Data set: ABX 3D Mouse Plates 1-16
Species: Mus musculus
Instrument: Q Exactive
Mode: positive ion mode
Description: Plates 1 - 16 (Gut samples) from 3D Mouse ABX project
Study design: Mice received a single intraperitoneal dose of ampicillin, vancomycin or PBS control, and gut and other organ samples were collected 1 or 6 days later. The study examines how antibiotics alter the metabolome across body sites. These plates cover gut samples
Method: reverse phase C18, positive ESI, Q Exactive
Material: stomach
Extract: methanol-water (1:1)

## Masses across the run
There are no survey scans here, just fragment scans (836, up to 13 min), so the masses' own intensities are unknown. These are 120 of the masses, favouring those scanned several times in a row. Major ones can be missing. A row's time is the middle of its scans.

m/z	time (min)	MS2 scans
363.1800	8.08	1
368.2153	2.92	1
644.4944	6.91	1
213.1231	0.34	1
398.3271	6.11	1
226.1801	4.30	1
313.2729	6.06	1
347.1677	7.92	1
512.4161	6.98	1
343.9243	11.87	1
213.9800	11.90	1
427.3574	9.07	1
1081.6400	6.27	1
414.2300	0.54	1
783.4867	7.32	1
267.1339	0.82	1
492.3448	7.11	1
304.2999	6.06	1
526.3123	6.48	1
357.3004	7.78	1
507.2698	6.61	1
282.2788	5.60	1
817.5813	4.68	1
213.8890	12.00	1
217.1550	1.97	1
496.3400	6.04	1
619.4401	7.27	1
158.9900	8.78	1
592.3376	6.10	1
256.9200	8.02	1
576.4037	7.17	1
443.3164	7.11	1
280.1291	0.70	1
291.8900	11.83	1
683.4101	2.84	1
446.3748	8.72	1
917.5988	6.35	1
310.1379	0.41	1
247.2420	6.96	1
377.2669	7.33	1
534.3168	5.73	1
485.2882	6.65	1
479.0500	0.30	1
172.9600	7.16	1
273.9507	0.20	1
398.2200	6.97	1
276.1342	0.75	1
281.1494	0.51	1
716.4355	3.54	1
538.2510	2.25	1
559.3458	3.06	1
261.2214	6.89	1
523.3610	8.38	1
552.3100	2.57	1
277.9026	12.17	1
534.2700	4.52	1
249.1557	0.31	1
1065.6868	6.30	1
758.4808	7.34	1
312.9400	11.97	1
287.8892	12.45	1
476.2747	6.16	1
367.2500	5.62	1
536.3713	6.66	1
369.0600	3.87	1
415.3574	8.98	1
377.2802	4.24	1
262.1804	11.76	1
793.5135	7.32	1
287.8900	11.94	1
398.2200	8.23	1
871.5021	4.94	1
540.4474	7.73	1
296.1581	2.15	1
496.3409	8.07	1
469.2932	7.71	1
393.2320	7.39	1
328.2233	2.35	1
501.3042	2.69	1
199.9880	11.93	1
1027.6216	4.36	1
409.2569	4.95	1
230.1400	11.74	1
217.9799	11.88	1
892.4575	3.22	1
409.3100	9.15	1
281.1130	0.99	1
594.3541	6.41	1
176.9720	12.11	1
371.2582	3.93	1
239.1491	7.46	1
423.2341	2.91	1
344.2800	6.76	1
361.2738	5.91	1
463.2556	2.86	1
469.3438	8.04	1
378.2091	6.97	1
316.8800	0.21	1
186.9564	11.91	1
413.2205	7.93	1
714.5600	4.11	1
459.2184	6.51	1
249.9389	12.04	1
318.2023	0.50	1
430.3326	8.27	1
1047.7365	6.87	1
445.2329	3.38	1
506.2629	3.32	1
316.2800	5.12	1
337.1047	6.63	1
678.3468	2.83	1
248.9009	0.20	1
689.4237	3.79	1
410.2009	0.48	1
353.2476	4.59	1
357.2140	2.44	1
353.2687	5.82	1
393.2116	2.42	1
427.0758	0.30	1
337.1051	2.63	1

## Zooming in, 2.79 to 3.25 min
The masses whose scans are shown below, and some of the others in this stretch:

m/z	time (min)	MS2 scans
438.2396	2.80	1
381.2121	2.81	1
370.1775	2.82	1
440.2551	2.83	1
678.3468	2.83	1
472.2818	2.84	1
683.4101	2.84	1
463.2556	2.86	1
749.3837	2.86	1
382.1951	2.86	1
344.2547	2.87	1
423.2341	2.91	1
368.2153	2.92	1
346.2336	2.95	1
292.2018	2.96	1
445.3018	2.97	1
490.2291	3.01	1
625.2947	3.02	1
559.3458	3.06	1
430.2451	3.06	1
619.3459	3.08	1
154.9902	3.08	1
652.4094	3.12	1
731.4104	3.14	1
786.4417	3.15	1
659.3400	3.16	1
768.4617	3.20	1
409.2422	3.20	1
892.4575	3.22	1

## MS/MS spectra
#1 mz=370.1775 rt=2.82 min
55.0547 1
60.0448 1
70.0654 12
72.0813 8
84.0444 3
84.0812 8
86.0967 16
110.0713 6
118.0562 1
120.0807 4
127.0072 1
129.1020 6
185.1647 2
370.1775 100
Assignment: Ion formula probably C20H24N3O4+. Another ion of the same compound would help confirm this.

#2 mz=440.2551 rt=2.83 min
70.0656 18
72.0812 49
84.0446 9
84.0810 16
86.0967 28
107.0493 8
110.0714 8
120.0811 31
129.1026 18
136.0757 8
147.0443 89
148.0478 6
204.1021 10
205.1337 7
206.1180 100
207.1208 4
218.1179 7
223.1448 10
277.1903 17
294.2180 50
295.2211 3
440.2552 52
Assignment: Assigned ions: 206.1180 C12H16NO2+, 147.0443 C9H7O2+. C25H34N3O4+; most likely C25H33N3O4 as [M+H]+. No structure assigned.
Chance of each structure for C25H33N3O4 [M+H]+:
- O=C(C=Cc1ccc(O)cc1)NCCCCNCCCNC(=O)CCc1ccc(O)cc1 (in silico) 6%
- NCCCCN(CCCNC(=O)CCc1ccc(O)cc1)C(=O)C=Cc1ccc(O)cc1 (in silico) 4%
- other 90%

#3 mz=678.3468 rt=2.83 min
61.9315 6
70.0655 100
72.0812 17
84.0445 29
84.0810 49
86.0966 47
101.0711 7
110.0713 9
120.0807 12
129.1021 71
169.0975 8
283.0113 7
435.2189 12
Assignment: Assigned product ions: 129.1021 C6H13N2O+, 70.0655 C4H8N+. C31H48N7O10+; most likely C31H47N7O10 as [M+H]+. No structure assigned. Likely class: Polypeptides.
Chance of each structure for C31H47N7O10 [M+H]+:
- CC(NC(=O)C1CCCN1C(=O)C(CO)NC(=O)C(NC(=O)CN)C(C)C)C(=O)NC(C(=O)NC(Cc1ccccc1)C(=O)O)C(C)O (in silico) 18%
- other 82%

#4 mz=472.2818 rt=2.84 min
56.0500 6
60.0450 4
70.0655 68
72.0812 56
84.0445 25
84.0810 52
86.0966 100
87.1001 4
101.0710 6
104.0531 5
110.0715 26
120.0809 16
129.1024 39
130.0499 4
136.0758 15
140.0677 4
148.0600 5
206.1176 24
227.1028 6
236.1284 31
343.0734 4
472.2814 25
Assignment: C26H38N3O5+; most likely C26H37N3O5 as [M+H]+. No structure assigned. A better scan would help confirm this.
Chance of each structure for C26H37N3O5 [M+H]+:
- COc1cc(CCC(=O)NCCCN(CCCCN)C(=O)CCc2ccc(O)cc2)ccc1O (in silico) 10%
- COc1cc(CCC(=O)N(CCCCN)CCCNC(=O)CCc2ccc(O)cc2)ccc1O (in silico) 4%
- other 86%

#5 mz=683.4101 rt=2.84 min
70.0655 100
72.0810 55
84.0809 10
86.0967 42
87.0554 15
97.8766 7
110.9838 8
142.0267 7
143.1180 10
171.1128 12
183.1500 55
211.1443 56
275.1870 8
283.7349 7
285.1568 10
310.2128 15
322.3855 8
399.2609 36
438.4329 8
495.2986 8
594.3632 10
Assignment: Peaks explained: 211.1443 C11H19N2O2+, 70.0655 C4H8N+. Ion formula probably C31H55N8O9+.

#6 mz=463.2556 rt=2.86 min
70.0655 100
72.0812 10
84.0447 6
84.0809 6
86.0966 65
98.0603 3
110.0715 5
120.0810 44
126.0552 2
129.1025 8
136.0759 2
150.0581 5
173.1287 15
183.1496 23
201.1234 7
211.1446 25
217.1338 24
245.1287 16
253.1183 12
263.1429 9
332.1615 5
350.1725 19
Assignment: Assigned ions: 86.0966 C5H12N+, 70.0655 C4H8N+. C23H35N4O6+; most likely C23H34N4O6 as [M+H]+. No structure assigned. Likely class: Polypeptides.
Chance of each structure for C23H34N4O6 [M+H]+:
- CCC(C)C(N)C(=O)N1CCCC1C(=O)NC(Cc1ccccc1)C(=O)NC(CO)C(=O)O (in silico) 17%
- CC(C)CC(N)C(=O)N1CCCC1C(=O)NC(Cc1ccccc1)C(=O)NC(CO)C(=O)O (in silico) 4%
- CCC(C)C(NC(=O)C1CCCN1C(=O)C(N)Cc1ccccc1)C(=O)NC(CO)C(=O)O 3%
- other 76%

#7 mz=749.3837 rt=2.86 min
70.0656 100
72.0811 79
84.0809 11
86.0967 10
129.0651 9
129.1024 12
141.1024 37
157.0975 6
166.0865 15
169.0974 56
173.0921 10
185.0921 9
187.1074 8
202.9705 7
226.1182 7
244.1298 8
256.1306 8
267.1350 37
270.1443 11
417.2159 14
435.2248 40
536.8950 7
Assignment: Fragments: 169.0974 C8H13N2O2+, 166.0865 C9H12NO2+, 141.1024 C7H13N2O+, 129.1024 C6H13N2O+, 72.0811 C4H10N+, 70.0656 C4H8N+. C34H53N8O11+; most likely C34H52N8O11 as [M+H]+. No structure assigned.

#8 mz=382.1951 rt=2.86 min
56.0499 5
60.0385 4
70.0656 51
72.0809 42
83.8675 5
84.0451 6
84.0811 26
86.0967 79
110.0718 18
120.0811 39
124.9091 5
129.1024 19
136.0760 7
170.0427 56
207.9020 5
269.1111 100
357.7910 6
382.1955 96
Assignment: C16H29N3NaO6+; most likely C16H29N3O6 as [M+Na]+. No structure assigned. Another ion of the same compound would help confirm this.

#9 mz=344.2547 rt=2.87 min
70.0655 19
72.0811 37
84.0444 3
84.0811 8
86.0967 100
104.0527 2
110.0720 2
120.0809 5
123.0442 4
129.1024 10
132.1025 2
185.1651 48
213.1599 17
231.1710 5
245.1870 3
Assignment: Assigned ions: 213.1599 C11H21N2O2+, 185.1651 C10H21N2O+, 129.1024 C6H13N2O+, 86.0967 C5H12N+, 72.0811 C4H10N+, 70.0655 C4H8N+. C17H34N3O4+; most likely C17H33N3O4 as [M+H]+. No structure assigned.
Chance of each structure for C17H33N3O4 [M+H]+:
- Val-Ile-Ile, CCC(C)C(NC(=O)C(NC(=O)C(N)C(C)C)C(C)CC)C(=O)O 6%
- Val-Ile-Leu, CCC(C)C(NC(=O)C(N)C(C)C)C(=O)NC(CC(C)C)C(=O)O 4%
- Val-Leu-Ile, CCC(C)C(NC(=O)C(CC(C)C)NC(=O)C(N)C(C)C)C(=O)O 3%
- other 87%

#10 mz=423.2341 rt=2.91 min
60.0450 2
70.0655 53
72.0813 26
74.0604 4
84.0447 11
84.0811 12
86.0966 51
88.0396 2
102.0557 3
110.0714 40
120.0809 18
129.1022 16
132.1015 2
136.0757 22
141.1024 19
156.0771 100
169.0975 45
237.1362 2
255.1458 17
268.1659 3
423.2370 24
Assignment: Peaks explained: 156.0771 C6H10N3O2+, 70.0655 C4H8N+. C19H31N6O5+; most likely C19H30N6O5 as [M+H]+. No structure assigned. Likely class: Polypeptides.
Chance of each structure for C19H30N6O5 [M+H]+:
- CC(NC(=O)C1CCCN1)C(=O)NC(C(=O)NC(Cc1cnc[nH]1)C(=O)O)C(C)C (in silico) 13%
- CC(N)C(=O)N1CCCC1C(=O)NC(C(=O)NC(Cc1cnc[nH]1)C(=O)O)C(C)C (in silico) 8%
- other 79%

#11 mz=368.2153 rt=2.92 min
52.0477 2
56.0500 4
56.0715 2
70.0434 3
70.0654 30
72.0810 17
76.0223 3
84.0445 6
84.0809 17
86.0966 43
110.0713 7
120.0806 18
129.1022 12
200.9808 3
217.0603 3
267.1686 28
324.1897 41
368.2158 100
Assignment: Assigned product ions: 324.1897 C14H27N3NaO4+, 267.1686 C12H24N2NaO3+, 86.0966 C5H12N+, 70.0654 C4H8N+. C16H31N3NaO5+; most likely C16H31N3O5 as [M+Na]+. No structure assigned.

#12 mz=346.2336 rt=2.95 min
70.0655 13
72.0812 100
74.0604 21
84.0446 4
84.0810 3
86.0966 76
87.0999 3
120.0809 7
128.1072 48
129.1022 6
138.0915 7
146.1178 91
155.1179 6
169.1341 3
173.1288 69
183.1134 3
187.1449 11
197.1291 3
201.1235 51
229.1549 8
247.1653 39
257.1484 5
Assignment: Comes out with scan 11, and together they fit one molecule, C16H31N3O5, as [M+Na]+ there and [M+H]+ here. So this ion is probably C16H32N3O5+.

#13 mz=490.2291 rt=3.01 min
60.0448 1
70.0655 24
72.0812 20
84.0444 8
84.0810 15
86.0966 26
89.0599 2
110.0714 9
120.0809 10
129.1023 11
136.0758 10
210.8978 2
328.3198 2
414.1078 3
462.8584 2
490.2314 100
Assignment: Ion formula probably C26H33N3NaO5+. Another ion of the same compound would help confirm this.

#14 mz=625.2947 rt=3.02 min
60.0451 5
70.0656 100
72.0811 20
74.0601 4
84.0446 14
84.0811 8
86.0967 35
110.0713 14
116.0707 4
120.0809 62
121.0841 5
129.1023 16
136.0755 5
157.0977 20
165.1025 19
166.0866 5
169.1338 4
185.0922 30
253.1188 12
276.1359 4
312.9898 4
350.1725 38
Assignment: Fragments: 120.0809 C8H10N+, 70.0656 C4H8N+. Tentatively NC(=O)CCC(NC(=O)C(N)Cc1ccccc1)C(=O)N1CCCC1C(=O)NC(CO)C(=O)NC(Cc1ccccc1)C(=O)O or a related isomer (C31H40N6O8, [M+H]+).

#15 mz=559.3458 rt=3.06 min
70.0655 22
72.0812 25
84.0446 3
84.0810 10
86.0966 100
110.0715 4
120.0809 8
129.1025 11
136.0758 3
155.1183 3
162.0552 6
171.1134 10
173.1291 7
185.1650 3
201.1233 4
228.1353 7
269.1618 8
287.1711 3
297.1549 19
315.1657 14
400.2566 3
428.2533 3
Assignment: Fragment formulas: 86.0966 C5H12N+, 72.0812 C4H10N+. C25H47N6O8+; most likely C25H46N6O8 as [M+H]+. No structure assigned.

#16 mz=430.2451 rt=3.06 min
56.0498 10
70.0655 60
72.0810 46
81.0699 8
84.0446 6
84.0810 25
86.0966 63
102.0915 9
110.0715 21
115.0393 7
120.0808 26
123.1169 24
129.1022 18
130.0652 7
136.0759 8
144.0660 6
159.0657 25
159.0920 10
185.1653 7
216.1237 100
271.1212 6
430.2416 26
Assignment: Peaks explained: 216.1237 C10H18NO4+, 86.0966 C5H12N+. Ion formula probably C21H36NO8+.
Chance of each structure for C21H35NO8 [M+H]+:
- CC1(C)CC(OC(=O)CCCC(=O)O)CC(C)(C)N1CCOC(=O)CCCC(=O)O (in silico) 14%
- other 86%

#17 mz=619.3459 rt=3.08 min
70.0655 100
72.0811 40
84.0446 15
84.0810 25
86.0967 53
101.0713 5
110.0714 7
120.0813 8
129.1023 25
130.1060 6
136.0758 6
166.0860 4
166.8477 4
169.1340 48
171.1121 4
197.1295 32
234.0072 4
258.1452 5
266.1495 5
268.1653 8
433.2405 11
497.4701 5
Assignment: Ion formula probably C30H47N6O8+. A better scan would help confirm this.

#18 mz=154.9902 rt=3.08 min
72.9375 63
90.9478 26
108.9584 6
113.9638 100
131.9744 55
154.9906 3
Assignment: Reads as inorganic or metal-containing ion.

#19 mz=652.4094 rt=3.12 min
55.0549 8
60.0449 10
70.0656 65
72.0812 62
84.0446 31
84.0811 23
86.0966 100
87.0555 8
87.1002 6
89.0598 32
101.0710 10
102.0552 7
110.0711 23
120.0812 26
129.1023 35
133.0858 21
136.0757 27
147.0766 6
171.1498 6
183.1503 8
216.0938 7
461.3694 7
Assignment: Ion formula probably C28H62NO15+. A better scan would help confirm this.

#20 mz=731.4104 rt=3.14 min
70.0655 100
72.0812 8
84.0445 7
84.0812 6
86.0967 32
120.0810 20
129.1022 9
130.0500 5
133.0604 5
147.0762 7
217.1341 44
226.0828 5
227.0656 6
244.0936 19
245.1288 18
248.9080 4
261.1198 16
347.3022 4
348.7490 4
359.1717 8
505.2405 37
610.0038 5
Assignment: Assigned ions: 505.2405 C23H33N6O7+, 217.1341 C13H17N2O+, 86.0967 C5H12N+, 70.0655 C4H8N+. Ion formula probably C35H55N8O9+.

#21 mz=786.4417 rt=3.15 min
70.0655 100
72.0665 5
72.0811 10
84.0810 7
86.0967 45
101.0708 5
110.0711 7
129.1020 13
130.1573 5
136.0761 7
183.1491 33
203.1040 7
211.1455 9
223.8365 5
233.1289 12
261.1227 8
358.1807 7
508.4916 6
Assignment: C39H60N7O10+; most likely C39H59N7O10 as [M+H]+. No structure assigned.

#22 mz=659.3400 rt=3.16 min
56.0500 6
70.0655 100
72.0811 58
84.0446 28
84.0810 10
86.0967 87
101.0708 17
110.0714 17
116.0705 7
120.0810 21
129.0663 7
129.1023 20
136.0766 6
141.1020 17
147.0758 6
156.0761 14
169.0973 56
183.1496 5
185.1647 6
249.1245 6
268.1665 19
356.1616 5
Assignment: Peaks explained: 169.0973 C8H13N2O2+, 86.0967 C5H12N+, 72.0811 C4H10N+, 70.0655 C4H8N+. C32H47N6O9+; most likely C32H46N6O9 as [M+H]+. No structure assigned.

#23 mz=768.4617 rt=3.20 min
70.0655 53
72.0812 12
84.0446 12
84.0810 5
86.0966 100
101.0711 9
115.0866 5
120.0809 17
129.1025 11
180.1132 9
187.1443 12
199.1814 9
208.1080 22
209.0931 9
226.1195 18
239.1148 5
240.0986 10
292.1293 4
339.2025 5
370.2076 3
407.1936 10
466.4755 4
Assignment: Low-mass fragments fit 120.0809 C8H10N+, 86.0966 C5H12N+, 84.0446 C4H6NO+, 72.0812 C4H10N+, 70.0655 C4H8N+. No formula scored well. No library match.

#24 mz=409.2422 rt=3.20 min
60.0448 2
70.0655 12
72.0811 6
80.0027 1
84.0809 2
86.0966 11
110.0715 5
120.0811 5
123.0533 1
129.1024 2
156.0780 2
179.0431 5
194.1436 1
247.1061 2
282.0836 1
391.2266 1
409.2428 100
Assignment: C18H34N4NaO5+; most likely C18H34N4O5 as [M+Na]+. No structure assigned. Another ion of the same compound would help confirm this.

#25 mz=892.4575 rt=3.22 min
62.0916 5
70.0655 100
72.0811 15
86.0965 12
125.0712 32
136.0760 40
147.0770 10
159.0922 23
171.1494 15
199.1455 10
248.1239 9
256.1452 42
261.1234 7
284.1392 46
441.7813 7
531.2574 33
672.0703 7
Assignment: Assigned ions: 284.1392 C16H18N3O2+, 70.0655 C4H8N+. Tentatively CC(C)C(N)C(=O)NC(C(=O)NC(Cc1ccc(O)cc1)C(=O)N1CCCC1C(=O)NC(Cc1c[nH]c2ccccc12)C(=O)NC(C(=O)NC(CCC(N)=O)C(=O)O)C(C)O)C(C)C or a related isomer (C44H61N9O11, [M+H]+).

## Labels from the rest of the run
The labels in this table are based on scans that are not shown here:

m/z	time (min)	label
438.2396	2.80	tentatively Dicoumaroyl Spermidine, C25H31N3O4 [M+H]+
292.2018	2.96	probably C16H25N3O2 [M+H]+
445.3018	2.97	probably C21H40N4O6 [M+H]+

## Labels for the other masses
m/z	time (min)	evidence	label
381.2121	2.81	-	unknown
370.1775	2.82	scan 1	tentatively C20H24N3O4+
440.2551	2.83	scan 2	probably C25H33N3O4 [M+H]+
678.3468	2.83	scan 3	probably C31H47N7O10 [M+H]+
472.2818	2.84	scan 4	probably C26H37N3O5 [M+H]+
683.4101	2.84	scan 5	tentatively C31H55N8O9+
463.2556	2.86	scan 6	probably C23H34N4O6 [M+H]+
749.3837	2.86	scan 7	probably C34H52N8O11 [M+H]+
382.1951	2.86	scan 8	probably C16H29N3O6 [M+Na]+
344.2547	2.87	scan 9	probably C17H33N3O4 [M+H]+
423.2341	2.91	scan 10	probably C19H30N6O5 [M+H]+
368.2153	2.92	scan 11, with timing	probably [M+Na]+ of the molecule that gives 346.2336 (C16H31N3O5)
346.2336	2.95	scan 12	probably C16H31N3O5 [M+H]+
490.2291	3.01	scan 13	tentatively C26H33N3NaO5+
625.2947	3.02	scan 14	tentatively NC(=O)CCC(NC(=O)C(N)Cc1ccccc1)C(=O)N1CCCC1C(=O)NC(CO)C(=O)NC(Cc1ccccc1)C(=O)O or an isomer, C31H40N6O8 [M+H]+
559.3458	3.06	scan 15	probably C25H46N6O8 [M+H]+
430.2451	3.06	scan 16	tentatively C21H36NO8+
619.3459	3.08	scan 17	tentatively C30H47N6O8+
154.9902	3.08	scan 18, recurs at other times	probably an inorganic or metal-containing ion (perhaps background, or a peak's tail)
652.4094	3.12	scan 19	tentatively C28H62NO15+
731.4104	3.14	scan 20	tentatively C35H55N8O9+
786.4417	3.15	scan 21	probably C39H59N7O10 [M+H]+
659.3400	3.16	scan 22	probably C32H46N6O9 [M+H]+
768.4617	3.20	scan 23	unknown
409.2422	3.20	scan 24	probably C18H34N4O5 [M+Na]+
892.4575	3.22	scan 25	tentatively CC(C)C(N)C(=O)NC(C(=O)NC(Cc1ccc(O)cc1)C(=O)N1CCCC1C(=O)NC(Cc1c[nH]c2ccccc12)C(=O)NC(C(=O)NC(CCC(N)=O)C(=O)O)C(C)O)C(C)C or an isomer, C44H61N9O11 [M+H]+

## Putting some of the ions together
- At 2.95 min, 2 masses probably come from one molecule, C16H31N3O5: 346.2336 [M+H]+ and 368.2153 [M+Na]+.